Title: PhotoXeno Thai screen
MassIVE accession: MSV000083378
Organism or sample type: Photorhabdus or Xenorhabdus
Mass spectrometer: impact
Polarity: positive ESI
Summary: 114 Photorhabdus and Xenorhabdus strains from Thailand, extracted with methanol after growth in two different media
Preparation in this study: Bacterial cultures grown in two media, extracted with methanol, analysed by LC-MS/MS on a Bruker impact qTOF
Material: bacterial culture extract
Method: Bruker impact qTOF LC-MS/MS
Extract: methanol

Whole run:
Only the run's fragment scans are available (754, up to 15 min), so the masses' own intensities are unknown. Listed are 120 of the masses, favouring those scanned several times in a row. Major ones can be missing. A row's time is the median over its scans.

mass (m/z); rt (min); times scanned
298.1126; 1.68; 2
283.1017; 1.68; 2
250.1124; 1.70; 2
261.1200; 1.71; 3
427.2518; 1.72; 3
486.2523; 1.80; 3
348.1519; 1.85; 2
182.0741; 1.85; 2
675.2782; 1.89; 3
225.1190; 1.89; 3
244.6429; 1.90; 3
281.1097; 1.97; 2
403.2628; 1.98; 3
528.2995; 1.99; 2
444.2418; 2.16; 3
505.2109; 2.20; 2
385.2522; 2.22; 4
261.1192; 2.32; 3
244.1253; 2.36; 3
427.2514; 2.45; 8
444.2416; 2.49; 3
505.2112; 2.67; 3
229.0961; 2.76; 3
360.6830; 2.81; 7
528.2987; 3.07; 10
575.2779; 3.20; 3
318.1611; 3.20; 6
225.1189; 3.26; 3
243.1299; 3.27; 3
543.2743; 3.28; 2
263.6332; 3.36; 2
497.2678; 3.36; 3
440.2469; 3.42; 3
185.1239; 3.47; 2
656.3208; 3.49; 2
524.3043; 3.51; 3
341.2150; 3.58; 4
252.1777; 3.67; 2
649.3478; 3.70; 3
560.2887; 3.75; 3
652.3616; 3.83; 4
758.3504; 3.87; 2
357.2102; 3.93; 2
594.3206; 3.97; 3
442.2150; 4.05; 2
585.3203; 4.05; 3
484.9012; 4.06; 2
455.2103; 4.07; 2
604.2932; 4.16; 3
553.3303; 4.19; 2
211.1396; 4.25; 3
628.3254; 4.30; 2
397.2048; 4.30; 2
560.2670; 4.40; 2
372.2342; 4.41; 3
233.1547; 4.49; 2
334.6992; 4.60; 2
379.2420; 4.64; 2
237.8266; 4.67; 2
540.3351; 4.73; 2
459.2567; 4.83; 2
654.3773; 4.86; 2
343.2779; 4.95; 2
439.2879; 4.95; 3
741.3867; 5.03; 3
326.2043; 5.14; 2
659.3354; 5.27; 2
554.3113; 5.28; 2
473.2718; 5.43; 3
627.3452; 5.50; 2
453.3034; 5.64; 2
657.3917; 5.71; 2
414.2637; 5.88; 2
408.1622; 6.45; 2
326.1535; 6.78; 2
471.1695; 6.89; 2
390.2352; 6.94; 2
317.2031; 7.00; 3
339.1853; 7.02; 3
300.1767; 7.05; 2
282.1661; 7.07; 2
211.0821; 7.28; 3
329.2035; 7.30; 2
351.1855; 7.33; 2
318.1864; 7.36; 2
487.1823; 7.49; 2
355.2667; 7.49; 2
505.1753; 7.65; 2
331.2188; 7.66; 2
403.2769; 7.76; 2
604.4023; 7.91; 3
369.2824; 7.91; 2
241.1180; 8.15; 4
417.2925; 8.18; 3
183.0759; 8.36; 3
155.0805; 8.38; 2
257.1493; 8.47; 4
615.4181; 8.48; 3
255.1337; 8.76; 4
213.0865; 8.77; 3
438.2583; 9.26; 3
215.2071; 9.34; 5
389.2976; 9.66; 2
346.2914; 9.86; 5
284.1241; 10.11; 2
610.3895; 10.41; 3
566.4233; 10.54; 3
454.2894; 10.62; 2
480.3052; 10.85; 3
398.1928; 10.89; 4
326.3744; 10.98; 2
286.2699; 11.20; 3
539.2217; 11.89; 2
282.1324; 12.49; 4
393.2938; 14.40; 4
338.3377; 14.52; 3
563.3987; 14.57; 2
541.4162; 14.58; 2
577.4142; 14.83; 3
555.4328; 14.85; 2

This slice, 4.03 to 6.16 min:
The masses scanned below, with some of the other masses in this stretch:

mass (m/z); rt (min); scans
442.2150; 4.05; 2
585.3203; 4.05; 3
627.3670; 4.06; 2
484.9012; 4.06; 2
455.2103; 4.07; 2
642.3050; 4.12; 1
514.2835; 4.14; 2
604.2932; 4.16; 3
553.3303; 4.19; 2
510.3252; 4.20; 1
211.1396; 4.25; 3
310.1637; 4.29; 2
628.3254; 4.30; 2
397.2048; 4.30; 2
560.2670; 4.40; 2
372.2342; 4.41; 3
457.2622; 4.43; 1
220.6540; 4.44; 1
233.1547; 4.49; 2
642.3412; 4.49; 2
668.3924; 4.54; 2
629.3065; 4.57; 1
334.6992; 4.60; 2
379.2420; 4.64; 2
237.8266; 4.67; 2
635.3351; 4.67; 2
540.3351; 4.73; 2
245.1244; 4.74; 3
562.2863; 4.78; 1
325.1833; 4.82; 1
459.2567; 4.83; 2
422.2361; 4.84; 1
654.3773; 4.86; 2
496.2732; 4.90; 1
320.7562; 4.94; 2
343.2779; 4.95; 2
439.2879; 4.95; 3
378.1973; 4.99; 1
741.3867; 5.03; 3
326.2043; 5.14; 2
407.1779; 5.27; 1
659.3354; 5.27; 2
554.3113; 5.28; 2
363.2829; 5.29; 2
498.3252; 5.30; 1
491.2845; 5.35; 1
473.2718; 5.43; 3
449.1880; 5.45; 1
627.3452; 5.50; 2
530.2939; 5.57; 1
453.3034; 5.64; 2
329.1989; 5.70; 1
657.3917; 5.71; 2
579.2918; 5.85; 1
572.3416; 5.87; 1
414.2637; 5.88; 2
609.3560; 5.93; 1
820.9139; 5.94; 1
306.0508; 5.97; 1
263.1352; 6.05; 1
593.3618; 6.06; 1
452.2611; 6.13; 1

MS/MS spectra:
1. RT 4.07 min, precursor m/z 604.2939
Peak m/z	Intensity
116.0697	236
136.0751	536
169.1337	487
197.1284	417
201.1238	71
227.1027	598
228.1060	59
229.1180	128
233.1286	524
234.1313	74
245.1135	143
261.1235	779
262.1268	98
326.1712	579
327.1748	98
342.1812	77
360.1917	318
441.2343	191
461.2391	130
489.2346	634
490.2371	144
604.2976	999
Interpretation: Likely beta-casochemotide-1, CC(C)C(NC(=O)C1CCCN1C(=O)C(N)Cc1ccc(O)cc1)C(=O)NC(CCC(=O)O)C(=O)N1CCCC1C(=O)O or a close isomer (C29H41N5O9, [M+H]+). Confidence 0.74. Likely class: Polypeptides.
Fragment ions: m/z 116.0697 C5H10NO2+; m/z 136.0751 C8H10NO+; m/z 169.1337 C9H17N2O+; m/z 197.1284 C10H17N2O2+; m/z 201.1238 C9H17N2O3+; m/z 229.1180 C10H17N2O4+; m/z 489.2346 C24H33N4O7+; m/z 604.2976 C29H42N5O9+ precursor

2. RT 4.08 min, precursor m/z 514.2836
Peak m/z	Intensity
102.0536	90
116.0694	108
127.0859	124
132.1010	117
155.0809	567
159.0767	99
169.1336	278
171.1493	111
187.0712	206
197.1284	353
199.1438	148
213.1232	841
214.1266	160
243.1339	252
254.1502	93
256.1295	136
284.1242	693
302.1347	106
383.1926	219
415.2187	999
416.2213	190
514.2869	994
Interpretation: C23H40N5O8+; most likely C23H39N5O8 as [M+H]+. No structure assigned. Confidence 0.76.
Fragment ions: m/z 102.0536 C4H8NO2+; m/z 116.0694 C5H10NO2+; m/z 127.0859 C6H11N2O+; m/z 132.1010 C6H14NO2+; m/z 155.0809 C7H11N2O2+; m/z 159.0767 C6H11N2O3+; m/z 169.1336 C9H17N2O+; m/z 171.1493 C9H19N2O+; m/z 187.0712 C7H11N2O4+; m/z 197.1284 C10H17N2O2+; m/z 199.1438 C10H19N2O2+; m/z 213.1232 C10H17N2O3+; m/z 284.1242 C12H18N3O5+; m/z 302.1347 C12H20N3O6+; m/z 415.2187 C18H31N4O7+ (C5H9NO lost); m/z 514.2869 C23H40N5O8+ precursor

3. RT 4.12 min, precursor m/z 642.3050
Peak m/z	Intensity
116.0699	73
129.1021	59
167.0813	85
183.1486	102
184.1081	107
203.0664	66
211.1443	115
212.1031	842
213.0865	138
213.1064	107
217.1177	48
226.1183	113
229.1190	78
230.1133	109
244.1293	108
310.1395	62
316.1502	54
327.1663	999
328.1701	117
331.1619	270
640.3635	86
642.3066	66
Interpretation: C27H44N7O11+; most likely C27H43N7O11 as [M+H]+. No structure assigned. Confidence 0.93.
Fragment ions: m/z 116.0699 C5H10NO2+; m/z 129.1021 C6H13N2O+; m/z 167.0813 C8H11N2O2+; m/z 183.1486 C10H19N2O+; m/z 184.1081 C8H14N3O2+; m/z 211.1443 C11H19N2O2+; m/z 226.1183 C10H16N3O3+; m/z 642.3066 C27H44N7O11+ precursor

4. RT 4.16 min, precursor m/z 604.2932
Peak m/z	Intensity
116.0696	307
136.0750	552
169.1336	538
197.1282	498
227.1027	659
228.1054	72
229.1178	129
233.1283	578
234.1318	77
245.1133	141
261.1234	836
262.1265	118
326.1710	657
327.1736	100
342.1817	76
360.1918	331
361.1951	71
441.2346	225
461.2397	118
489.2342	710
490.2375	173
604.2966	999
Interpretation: Likely beta-casochemotide-1, CC(C)C(NC(=O)C1CCCN1C(=O)C(N)Cc1ccc(O)cc1)C(=O)NC(CCC(=O)O)C(=O)N1CCCC1C(=O)O or a close isomer (C29H41N5O9, [M+H]+). Confidence 0.74.
Fragment ions: m/z 116.0696 C5H10NO2+; m/z 136.0750 C8H10NO+; m/z 169.1336 C9H17N2O+; m/z 197.1282 C10H17N2O2+; m/z 229.1178 C10H17N2O4+; m/z 489.2342 C24H33N4O7+; m/z 604.2966 C29H42N5O9+ precursor

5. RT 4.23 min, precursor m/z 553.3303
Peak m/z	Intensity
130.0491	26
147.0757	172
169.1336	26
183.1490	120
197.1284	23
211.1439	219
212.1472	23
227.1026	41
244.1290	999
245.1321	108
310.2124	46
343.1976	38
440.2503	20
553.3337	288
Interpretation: Tentatively CC(C)CC(N)C(=O)N1CCCC1C(=O)NC(C(=O)N1CCCC1C(=O)NC(CCC(N)=O)C(=O)O)C(C)C or a related isomer (C26H44N6O7, [M+H]+). Confidence 0.54.
Fragment ions: m/z 147.0757 C5H11N2O3+; m/z 183.1490 C10H19N2O+; m/z 211.1439 C11H19N2O2+; m/z 553.3337 C26H45N6O7+ precursor

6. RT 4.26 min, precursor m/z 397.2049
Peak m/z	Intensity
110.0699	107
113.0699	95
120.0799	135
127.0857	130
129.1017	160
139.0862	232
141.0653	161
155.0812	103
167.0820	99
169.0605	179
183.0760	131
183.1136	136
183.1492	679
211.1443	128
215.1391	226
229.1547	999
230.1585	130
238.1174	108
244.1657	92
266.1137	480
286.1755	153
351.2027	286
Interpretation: C18H29N4O6+; most likely C18H28N4O6 as [M+H]+. No structure assigned. Confidence 0.89. Likely class: Polypeptides.
Fragment ions: m/z 110.0699 C5H8N3+; m/z 113.0699 C5H9N2O+; m/z 127.0857 C6H11N2O+; m/z 129.1017 C6H13N2O+; m/z 139.0862 C7H11N2O+; m/z 141.0653 C6H9N2O2+; m/z 155.0812 C7H11N2O2+; m/z 167.0820 C8H11N2O2+; m/z 169.0605 C7H9N2O3+; m/z 183.0760 C8H11N2O3+; m/z 183.1492 C10H19N2O+; m/z 211.1443 C11H19N2O2+; m/z 215.1391 C10H19N2O3+; m/z 238.1174 C11H16N3O3+; m/z 286.1755 C13H24N3O4+; m/z 351.2027 C17H27N4O4+ (CH2O2 lost)
Structure candidates for C18H28N4O6 [M+H]+, most likely first: CCC(C)C(NC(=O)C1CCCN1C(=O)CNC(=O)C1CCC(=O)N1)C(=O)O (in silico) 18%; CC(C)CC(NC(=O)C1CCCN1C(=O)CNC(=O)C1CCC(=O)N1)C(=O)O (in silico) 5%; none of these 77%

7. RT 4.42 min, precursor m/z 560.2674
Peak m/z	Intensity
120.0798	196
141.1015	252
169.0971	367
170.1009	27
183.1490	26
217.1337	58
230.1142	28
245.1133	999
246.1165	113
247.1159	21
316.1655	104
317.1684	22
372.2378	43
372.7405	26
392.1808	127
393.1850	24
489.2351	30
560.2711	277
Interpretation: Likely CC(N)C(=O)N1CCCC1C(=O)NC(Cc1ccccc1)C(=O)N1CCCC1C(=O)NC(CCC(=O)O)C(=O)O or a close isomer (C27H37N5O8, [M+H]+). Confidence 0.77. Likely class: Polypeptides.
Fragment ions: m/z 141.1015 C7H13N2O+; m/z 169.0971 C8H13N2O2+; m/z 217.1337 C13H17N2O+; m/z 560.2711 C27H38N5O8+ precursor

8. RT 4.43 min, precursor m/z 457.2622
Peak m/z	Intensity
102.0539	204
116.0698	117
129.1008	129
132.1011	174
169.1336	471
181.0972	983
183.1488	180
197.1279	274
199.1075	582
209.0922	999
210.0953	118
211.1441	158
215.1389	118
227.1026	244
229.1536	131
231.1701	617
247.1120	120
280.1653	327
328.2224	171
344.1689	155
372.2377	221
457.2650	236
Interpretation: C21H37N4O7+; most likely C21H36N4O7 as [M+H]+. No structure assigned. Confidence 0.97. Likely class: Polypeptides.
Fragment ions: m/z 102.0539 C4H8NO2+; m/z 116.0698 C5H10NO2+; m/z 129.1008 C6H13N2O+; m/z 132.1011 C6H14NO2+; m/z 169.1336 C9H17N2O+; m/z 181.0972 C9H13N2O2+; m/z 183.1488 C10H19N2O+; m/z 197.1279 C10H17N2O2+; m/z 199.1075 C9H15N2O3+; m/z 209.0922 C10H13N2O3+; m/z 211.1441 C11H19N2O2+; m/z 215.1389 C10H19N2O3+; m/z 227.1026 C10H15N2O4+; m/z 229.1536 C11H21N2O3+; m/z 231.1701 C11H23N2O3+; m/z 247.1120 C18H15O+; m/z 328.2224 C16H30N3O4+; m/z 344.1689 C16H26NO7+; m/z 372.2377 C19H34NO6+ (C2H3N3O lost); m/z 457.2650 C21H37N4O7+ precursor
Structure candidates for C21H36N4O7 [M+H]+, most likely first: CC(C)CC(NC(=O)C(NC(=O)C1CCCN1C(=O)C(N)CCC(=O)O)C(C)C)C(=O)O (in silico) 7%; CCC(C)C(NC(=O)C(NC(=O)C1CCCN1C(=O)C(N)CCC(=O)O)C(C)C)C(=O)O (in silico) 4%; none of these 89%

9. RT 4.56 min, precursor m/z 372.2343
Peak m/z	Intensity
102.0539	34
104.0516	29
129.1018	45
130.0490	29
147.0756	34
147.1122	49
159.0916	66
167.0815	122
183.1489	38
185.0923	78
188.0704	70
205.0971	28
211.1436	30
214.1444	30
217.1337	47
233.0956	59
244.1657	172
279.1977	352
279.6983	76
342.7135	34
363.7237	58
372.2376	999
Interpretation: By mass alone: 102.0539 C4H8NO2+.

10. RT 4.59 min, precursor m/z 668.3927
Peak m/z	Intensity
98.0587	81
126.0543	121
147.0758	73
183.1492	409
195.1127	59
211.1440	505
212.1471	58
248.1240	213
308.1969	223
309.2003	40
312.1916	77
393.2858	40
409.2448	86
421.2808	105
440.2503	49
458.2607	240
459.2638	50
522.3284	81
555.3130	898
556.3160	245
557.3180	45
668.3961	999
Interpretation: Tentatively CCC(C)C(N)C(=O)N1CCCC1C(=O)N1CCCC1C(=O)NC(CC(C)C)C(=O)NC(C(=O)NC(CCC(N)=O)C(=O)O)C(C)O or a related isomer (C31H53N7O9, [M+H]+). Confidence 0.52.
Fragment ions: m/z 98.0587 C5H8NO+; m/z 126.0543 C6H8NO2+; m/z 147.0758 C5H11N2O3+; m/z 183.1492 C10H19N2O+; m/z 195.1127 C10H15N2O2+; m/z 211.1440 C11H19N2O2+; m/z 440.2503 C20H34N5O6+; m/z 522.3284 C26H44N5O6+; m/z 668.3961 C31H54N7O9+ precursor
Structure candidates for C31H53N7O9 [M+H]+, most likely first: CCC(C)C(N)C(=O)N1CCCC1C(=O)N1CCCC1C(=O)NC(CC(C)C)C(=O)NC(C(=O)NC(CCC(N)=O)C(=O)O)C(C)O 37%; CCC(C)C(N)C(=O)N1CCCC1C(=O)N1CCCC1C(=O)NC(C(=O)NC(C(=O)NC(CCC(N)=O)C(=O)O)C(C)O)C(C)CC (in silico) 3%; none of these 60%

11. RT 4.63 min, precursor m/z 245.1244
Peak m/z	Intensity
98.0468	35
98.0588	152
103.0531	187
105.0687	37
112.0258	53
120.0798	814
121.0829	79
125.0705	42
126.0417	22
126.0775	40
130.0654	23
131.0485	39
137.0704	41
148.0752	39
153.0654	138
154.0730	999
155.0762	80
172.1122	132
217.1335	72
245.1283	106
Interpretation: Likely cyclo(L-Phe-D-Pro), O=C1NC(Cc2ccccc2)C(=O)N2CCCC12 or a close isomer (C14H16N2O2, [M+H]+). Confidence 0.84. Likely class: Carboxylic acids and derivatives.
Fragment ions: m/z 98.0588 C5H8NO+; m/z 103.0531 C8H7+; m/z 125.0705 C6H9N2O+; m/z 137.0704 C7H9N2O+; m/z 153.0654 C7H9N2O2+ (C7H8 lost); m/z 172.1122 C12H14N+ (C2H3NO2 lost); m/z 217.1335 C13H17N2O+ (CO lost); m/z 245.1283 C14H17N2O2+ precursor

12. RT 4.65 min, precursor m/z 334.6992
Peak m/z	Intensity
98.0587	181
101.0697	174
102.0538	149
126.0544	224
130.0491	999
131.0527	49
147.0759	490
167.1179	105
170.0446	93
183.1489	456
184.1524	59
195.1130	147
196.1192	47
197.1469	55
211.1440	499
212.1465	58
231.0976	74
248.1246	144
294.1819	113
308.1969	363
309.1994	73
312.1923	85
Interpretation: By mass alone: 102.0538 C4H8NO2+, 101.0697 C4H9N2O+.

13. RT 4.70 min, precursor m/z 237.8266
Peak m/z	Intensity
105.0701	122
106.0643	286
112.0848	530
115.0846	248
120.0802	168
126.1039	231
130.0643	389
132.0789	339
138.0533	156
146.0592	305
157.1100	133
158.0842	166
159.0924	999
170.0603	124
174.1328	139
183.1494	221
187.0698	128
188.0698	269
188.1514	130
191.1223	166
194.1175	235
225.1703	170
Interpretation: Unknown.

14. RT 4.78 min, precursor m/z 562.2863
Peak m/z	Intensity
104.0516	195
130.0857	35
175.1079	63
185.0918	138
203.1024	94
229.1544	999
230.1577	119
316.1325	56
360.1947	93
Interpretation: C24H44N5O8S+; most likely C24H43N5O8S as [M+H]+. No structure assigned. Confidence 0.91.
Fragment ions: m/z 104.0516 C4H10NS+; m/z 175.1079 C7H15N2O3+; m/z 185.0918 C8H13N2O3+; m/z 203.1024 C8H15N2O4+; m/z 229.1544 C11H21N2O3+; m/z 316.1325 C13H22N3O4S+

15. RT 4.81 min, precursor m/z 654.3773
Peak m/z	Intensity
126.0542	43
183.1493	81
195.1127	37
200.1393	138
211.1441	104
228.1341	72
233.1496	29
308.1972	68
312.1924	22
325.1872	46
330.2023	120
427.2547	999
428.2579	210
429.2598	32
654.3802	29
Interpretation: Tentatively CCC(C)C(NC(=O)C(N)CC(N)=O)C(=O)N1CCCC1C(=O)N1CCCC1C(=O)NC(CC(C)C)C(=O)NC(C(=O)O)C(C)O or a related isomer (C30H51N7O9, [M+H]+). Confidence 0.52. Likely class: Polypeptides.
Fragment ions: m/z 126.0542 C6H8NO2+; m/z 183.1493 C10H19N2O+; m/z 200.1393 C9H18N3O2+; m/z 211.1441 C11H19N2O2+; m/z 228.1341 C10H18N3O3+; m/z 654.3802 C30H52N7O9+ precursor
Structure candidates for C30H51N7O9 [M+H]+, most likely first: CCC(C)C(NC(=O)C(N)CC(N)=O)C(=O)N1CCCC1C(=O)N1CCCC1C(=O)NC(CC(C)C)C(=O)NC(C(=O)O)C(C)O 37%; CC(C)CC(NC(=O)C1CCCN1C(=O)C1CCCN1C(=O)C(CC(C)C)NC(=O)C(N)CC(N)=O)C(=O)NC(C(=O)O)C(C)O 6%; none of these 57%

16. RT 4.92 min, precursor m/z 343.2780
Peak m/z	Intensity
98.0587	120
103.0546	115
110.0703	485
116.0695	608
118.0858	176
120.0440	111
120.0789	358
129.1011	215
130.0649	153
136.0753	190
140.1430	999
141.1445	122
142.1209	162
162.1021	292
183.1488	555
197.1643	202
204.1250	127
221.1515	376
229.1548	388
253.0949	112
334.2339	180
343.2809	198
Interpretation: C16H35N6O2+; most likely C16H34N6O2 as [M+H]+. No structure assigned. Confidence 0.73.
Fragment ions: m/z 98.0587 C5H8NO+; m/z 103.0546 C8H7+; m/z 110.0703 C5H8N3+; m/z 116.0695 C5H10NO2+; m/z 118.0858 C5H12NO2+; m/z 120.0440 C7H6NO+; m/z 129.1011 C6H13N2O+; m/z 130.0649 C9H8N+; m/z 136.0753 C8H10NO+; m/z 140.1430 C9H18N+; m/z 142.1209 C8H16NO+; m/z 162.1021 C9H12N3+; m/z 183.1488 C10H19N2O+; m/z 197.1643 C11H21N2O+; m/z 343.2809 C16H35N6O2+ precursor

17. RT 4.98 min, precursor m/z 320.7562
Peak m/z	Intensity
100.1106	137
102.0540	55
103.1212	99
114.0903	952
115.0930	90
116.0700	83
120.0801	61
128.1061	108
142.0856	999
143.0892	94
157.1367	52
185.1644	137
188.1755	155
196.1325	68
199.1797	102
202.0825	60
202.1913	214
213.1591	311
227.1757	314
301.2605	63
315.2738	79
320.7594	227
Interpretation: By mass alone: 116.0700 C5H10NO2+, 103.1212 C5H15N2+, 102.0540 C4H8NO2+, 100.1106 C6H14N+.

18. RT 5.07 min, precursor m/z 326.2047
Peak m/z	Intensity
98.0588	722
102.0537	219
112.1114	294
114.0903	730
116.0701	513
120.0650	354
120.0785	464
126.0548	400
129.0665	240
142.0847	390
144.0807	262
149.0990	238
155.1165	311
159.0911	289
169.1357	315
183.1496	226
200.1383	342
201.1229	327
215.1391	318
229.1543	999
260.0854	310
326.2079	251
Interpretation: C16H28N3O4+; most likely C16H27N3O4 as [M+H]+. No structure assigned. This scan alone may not settle the call. Confidence 0.74.
Fragment ions: m/z 98.0588 C5H8NO+; m/z 102.0537 C4H8NO2+; m/z 112.1114 C7H14N+; m/z 114.0903 C6H12NO+; m/z 116.0701 C5H10NO2+; m/z 120.0650 C4H10NO3+; m/z 126.0548 C6H8NO2+; m/z 129.0665 C5H9N2O2+; m/z 142.0847 C7H12NO2+; m/z 144.0807 C10H10N+; m/z 155.1165 C8H15N2O+; m/z 159.0911 C10H11N2+; m/z 183.1496 C10H19N2O+; m/z 200.1383 C9H18N3O2+; m/z 201.1229 C9H17N2O3+; m/z 215.1391 C10H19N2O3+; m/z 229.1543 C11H21N2O3+ (C5H7NO lost); m/z 326.2079 C16H28N3O4+ precursor

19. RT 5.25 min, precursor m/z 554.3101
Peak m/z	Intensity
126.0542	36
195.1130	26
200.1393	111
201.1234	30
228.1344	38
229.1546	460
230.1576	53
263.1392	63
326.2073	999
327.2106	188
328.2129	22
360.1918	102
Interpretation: C26H44N5O8+; most likely C26H43N5O8 as [M+H]+. No structure assigned. Confidence 0.91. Likely class: Polypeptides.
Fragment ions: m/z 200.1393 C9H18N3O2+; m/z 229.1546 C11H21N2O3+
Structure candidates for C26H43N5O8 [M+H]+, most likely first: CCC(C)C(NC(=O)C1CCCN1C(=O)C1CCCN1C(=O)C(NC(=O)C(N)CC(=O)O)C(C)CC)C(=O)O (in silico) 8%; CCC(C)C(NC(=O)C(N)CC(=O)O)C(=O)N1CCCC1C(=O)N1CCCC1C(=O)NC(CC(C)C)C(=O)O (in silico) 3%; none of these 89%

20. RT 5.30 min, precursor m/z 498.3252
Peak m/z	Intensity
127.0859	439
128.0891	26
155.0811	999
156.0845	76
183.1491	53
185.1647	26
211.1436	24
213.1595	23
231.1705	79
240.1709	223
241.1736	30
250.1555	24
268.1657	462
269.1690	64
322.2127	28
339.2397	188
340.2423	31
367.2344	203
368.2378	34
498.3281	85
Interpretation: C24H44N5O6+; most likely C24H43N5O6 as [M+H]+. No structure assigned. Confidence 0.99.
Fragment ions: m/z 127.0859 C6H11N2O+; m/z 155.0811 C7H11N2O2+; m/z 183.1491 C10H19N2O+; m/z 498.3281 C24H44N5O6+ precursor

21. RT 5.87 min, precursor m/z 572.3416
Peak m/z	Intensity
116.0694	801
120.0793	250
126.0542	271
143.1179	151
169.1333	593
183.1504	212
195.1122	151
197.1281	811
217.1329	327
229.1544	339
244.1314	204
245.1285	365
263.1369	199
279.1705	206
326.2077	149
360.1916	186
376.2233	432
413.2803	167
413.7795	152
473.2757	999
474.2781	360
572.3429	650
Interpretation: C30H46N5O6+; most likely C30H45N5O6 as [M+H]+. No structure assigned. Confidence 0.90. Likely class: Polypeptides.
Fragment ions: m/z 116.0694 C5H10NO2+; m/z 126.0542 C6H8NO2+; m/z 143.1179 C7H15N2O+; m/z 169.1333 C9H17N2O+; m/z 195.1122 C10H15N2O2+; m/z 197.1281 C10H17N2O2+; m/z 217.1329 C13H17N2O+; m/z 229.1544 C11H21N2O3+; m/z 244.1314 C15H18NO2+; m/z 263.1369 C14H19N2O3+; m/z 360.1916 C19H26N3O4+; m/z 473.2757 C25H37N4O5+ (C5H9NO lost); m/z 572.3429 C30H46N5O6+ precursor
Structure candidates for C30H45N5O6 [M+H]+, most likely first: CC(C)CC(NC(=O)C(Cc1ccccc1)NC(=O)C1CCCN1C(=O)C1CCCN1C(=O)C(N)C(C)C)C(=O)O 56%; CCC(C)C(NC(=O)C(Cc1ccccc1)NC(=O)C1CCCN1C(=O)C1CCCN1C(=O)C(N)C(C)C)C(=O)O (in silico) 5%; none of these 39%

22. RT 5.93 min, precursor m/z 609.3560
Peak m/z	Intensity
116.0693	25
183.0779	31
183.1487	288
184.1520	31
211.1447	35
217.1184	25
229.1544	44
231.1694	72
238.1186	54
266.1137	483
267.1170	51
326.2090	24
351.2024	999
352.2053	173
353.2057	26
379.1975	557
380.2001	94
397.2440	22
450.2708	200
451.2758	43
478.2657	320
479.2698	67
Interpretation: C29H49N6O8+; most likely C29H48N6O8 as [M+H]+. No structure assigned. Confidence 0.84.
Fragment ions: m/z 183.1487 C10H19N2O+; m/z 229.1544 C11H21N2O3+; m/z 231.1694 C11H23N2O3+; m/z 379.1975 C18H27N4O5+

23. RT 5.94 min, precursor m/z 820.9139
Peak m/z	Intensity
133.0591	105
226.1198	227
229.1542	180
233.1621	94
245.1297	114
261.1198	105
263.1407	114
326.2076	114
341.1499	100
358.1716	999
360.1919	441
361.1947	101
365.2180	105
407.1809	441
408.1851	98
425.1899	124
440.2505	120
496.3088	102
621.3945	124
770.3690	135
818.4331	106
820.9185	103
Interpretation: No confident match or formula.

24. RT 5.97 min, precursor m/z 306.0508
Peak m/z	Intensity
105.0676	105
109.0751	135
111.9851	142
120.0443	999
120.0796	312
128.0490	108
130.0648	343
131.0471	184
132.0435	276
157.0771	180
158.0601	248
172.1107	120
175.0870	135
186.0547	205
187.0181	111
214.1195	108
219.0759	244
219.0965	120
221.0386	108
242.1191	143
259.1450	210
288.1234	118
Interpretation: Candidate ion formulas, none certain: C13H12N3O4S+ 0.09.

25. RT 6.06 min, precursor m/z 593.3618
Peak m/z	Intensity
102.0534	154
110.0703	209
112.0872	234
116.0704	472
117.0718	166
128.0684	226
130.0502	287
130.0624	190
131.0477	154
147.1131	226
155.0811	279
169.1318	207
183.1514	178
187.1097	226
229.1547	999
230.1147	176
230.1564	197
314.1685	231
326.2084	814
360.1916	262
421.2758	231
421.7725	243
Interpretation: By mass alone: 116.0704 C5H10NO2+, 102.0534 C4H8NO2+.

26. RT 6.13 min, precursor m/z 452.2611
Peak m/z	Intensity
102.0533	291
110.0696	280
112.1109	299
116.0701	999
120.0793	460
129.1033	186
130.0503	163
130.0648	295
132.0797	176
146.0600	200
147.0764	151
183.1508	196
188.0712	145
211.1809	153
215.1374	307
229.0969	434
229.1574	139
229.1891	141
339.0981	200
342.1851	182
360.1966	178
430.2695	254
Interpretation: By mass alone: 129.1033 C6H13N2O+, 116.0701 C5H10NO2+, 112.1109 C7H14N+, 102.0533 C4H8NO2+.

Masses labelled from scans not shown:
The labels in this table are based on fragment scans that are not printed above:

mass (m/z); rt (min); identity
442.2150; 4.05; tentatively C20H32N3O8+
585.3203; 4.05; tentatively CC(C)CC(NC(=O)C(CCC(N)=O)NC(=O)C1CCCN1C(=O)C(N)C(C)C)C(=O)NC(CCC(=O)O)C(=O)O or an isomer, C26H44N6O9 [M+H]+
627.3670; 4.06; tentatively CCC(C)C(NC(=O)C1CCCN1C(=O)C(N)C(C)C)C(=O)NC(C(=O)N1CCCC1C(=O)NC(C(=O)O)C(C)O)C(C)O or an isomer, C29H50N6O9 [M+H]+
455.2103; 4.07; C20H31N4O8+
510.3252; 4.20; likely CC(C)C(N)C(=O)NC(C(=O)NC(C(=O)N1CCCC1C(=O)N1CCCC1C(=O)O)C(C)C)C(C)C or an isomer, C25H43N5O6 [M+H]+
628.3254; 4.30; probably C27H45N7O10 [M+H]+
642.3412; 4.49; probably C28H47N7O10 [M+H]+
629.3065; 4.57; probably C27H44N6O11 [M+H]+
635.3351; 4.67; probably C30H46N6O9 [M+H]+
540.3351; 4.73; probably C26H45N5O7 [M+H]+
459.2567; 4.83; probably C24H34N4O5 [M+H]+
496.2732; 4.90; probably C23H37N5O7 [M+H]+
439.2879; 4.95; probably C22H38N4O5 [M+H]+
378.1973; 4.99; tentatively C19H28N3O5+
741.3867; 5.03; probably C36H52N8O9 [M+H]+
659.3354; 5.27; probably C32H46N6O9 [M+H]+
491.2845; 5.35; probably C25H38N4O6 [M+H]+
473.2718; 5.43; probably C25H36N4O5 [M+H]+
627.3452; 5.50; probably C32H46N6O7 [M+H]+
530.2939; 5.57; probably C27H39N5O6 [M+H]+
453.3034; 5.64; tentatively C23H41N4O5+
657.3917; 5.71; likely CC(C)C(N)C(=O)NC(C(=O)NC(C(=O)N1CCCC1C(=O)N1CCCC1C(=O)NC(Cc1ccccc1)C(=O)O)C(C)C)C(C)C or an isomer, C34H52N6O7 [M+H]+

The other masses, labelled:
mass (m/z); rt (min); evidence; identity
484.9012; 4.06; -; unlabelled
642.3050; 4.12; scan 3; probably C27H43N7O11 [M+H]+
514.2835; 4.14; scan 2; probably C23H39N5O8 [M+H]+
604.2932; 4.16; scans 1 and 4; likely beta-casochemotide-1 or an isomer, C29H41N5O9 [M+H]+
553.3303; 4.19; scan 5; tentatively CC(C)CC(N)C(=O)N1CCCC1C(=O)NC(C(=O)N1CCCC1C(=O)NC(CCC(N)=O)C(=O)O)C(C)C or an isomer, C26H44N6O7 [M+H]+
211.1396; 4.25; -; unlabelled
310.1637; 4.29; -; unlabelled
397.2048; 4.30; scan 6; probably C18H28N4O6 [M+H]+
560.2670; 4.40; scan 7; likely CC(N)C(=O)N1CCCC1C(=O)NC(Cc1ccccc1)C(=O)N1CCCC1C(=O)NC(CCC(=O)O)C(=O)O or an isomer, C27H37N5O8 [M+H]+
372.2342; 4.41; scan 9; unlabelled
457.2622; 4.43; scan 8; probably C21H36N4O7 [M+H]+
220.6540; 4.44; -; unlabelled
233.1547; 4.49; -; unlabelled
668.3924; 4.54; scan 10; tentatively CCC(C)C(N)C(=O)N1CCCC1C(=O)N1CCCC1C(=O)NC(CC(C)C)C(=O)NC(C(=O)NC(CCC(N)=O)C(=O)O)C(C)O or an isomer, C31H53N7O9 [M+H]+
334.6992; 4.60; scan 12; unlabelled
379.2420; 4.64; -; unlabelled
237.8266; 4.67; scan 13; unlabelled
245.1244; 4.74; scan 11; likely cyclo(L-Phe-D-Pro) or an isomer, C14H16N2O2 [M+H]+
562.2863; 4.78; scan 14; probably C24H43N5O8S [M+H]+
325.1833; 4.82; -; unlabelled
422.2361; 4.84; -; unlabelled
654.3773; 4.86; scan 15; tentatively CCC(C)C(NC(=O)C(N)CC(N)=O)C(=O)N1CCCC1C(=O)N1CCCC1C(=O)NC(CC(C)C)C(=O)NC(C(=O)O)C(C)O or an isomer, C30H51N7O9 [M+H]+
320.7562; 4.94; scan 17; unlabelled
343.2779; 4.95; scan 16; probably C16H34N6O2 [M+H]+
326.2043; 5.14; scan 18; probably C16H27N3O4 [M+H]+
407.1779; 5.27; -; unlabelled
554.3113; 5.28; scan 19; probably C26H43N5O8 [M+H]+
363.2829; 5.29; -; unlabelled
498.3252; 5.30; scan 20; probably C24H43N5O6 [M+H]+
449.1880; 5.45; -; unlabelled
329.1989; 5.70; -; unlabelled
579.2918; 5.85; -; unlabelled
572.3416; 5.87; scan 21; probably C30H45N5O6 [M+H]+
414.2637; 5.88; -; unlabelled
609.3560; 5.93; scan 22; probably C29H48N6O8 [M+H]+
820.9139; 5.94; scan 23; unlabelled
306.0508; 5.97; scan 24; unlabelled
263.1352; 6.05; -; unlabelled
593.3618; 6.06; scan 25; unlabelled
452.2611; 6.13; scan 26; unlabelled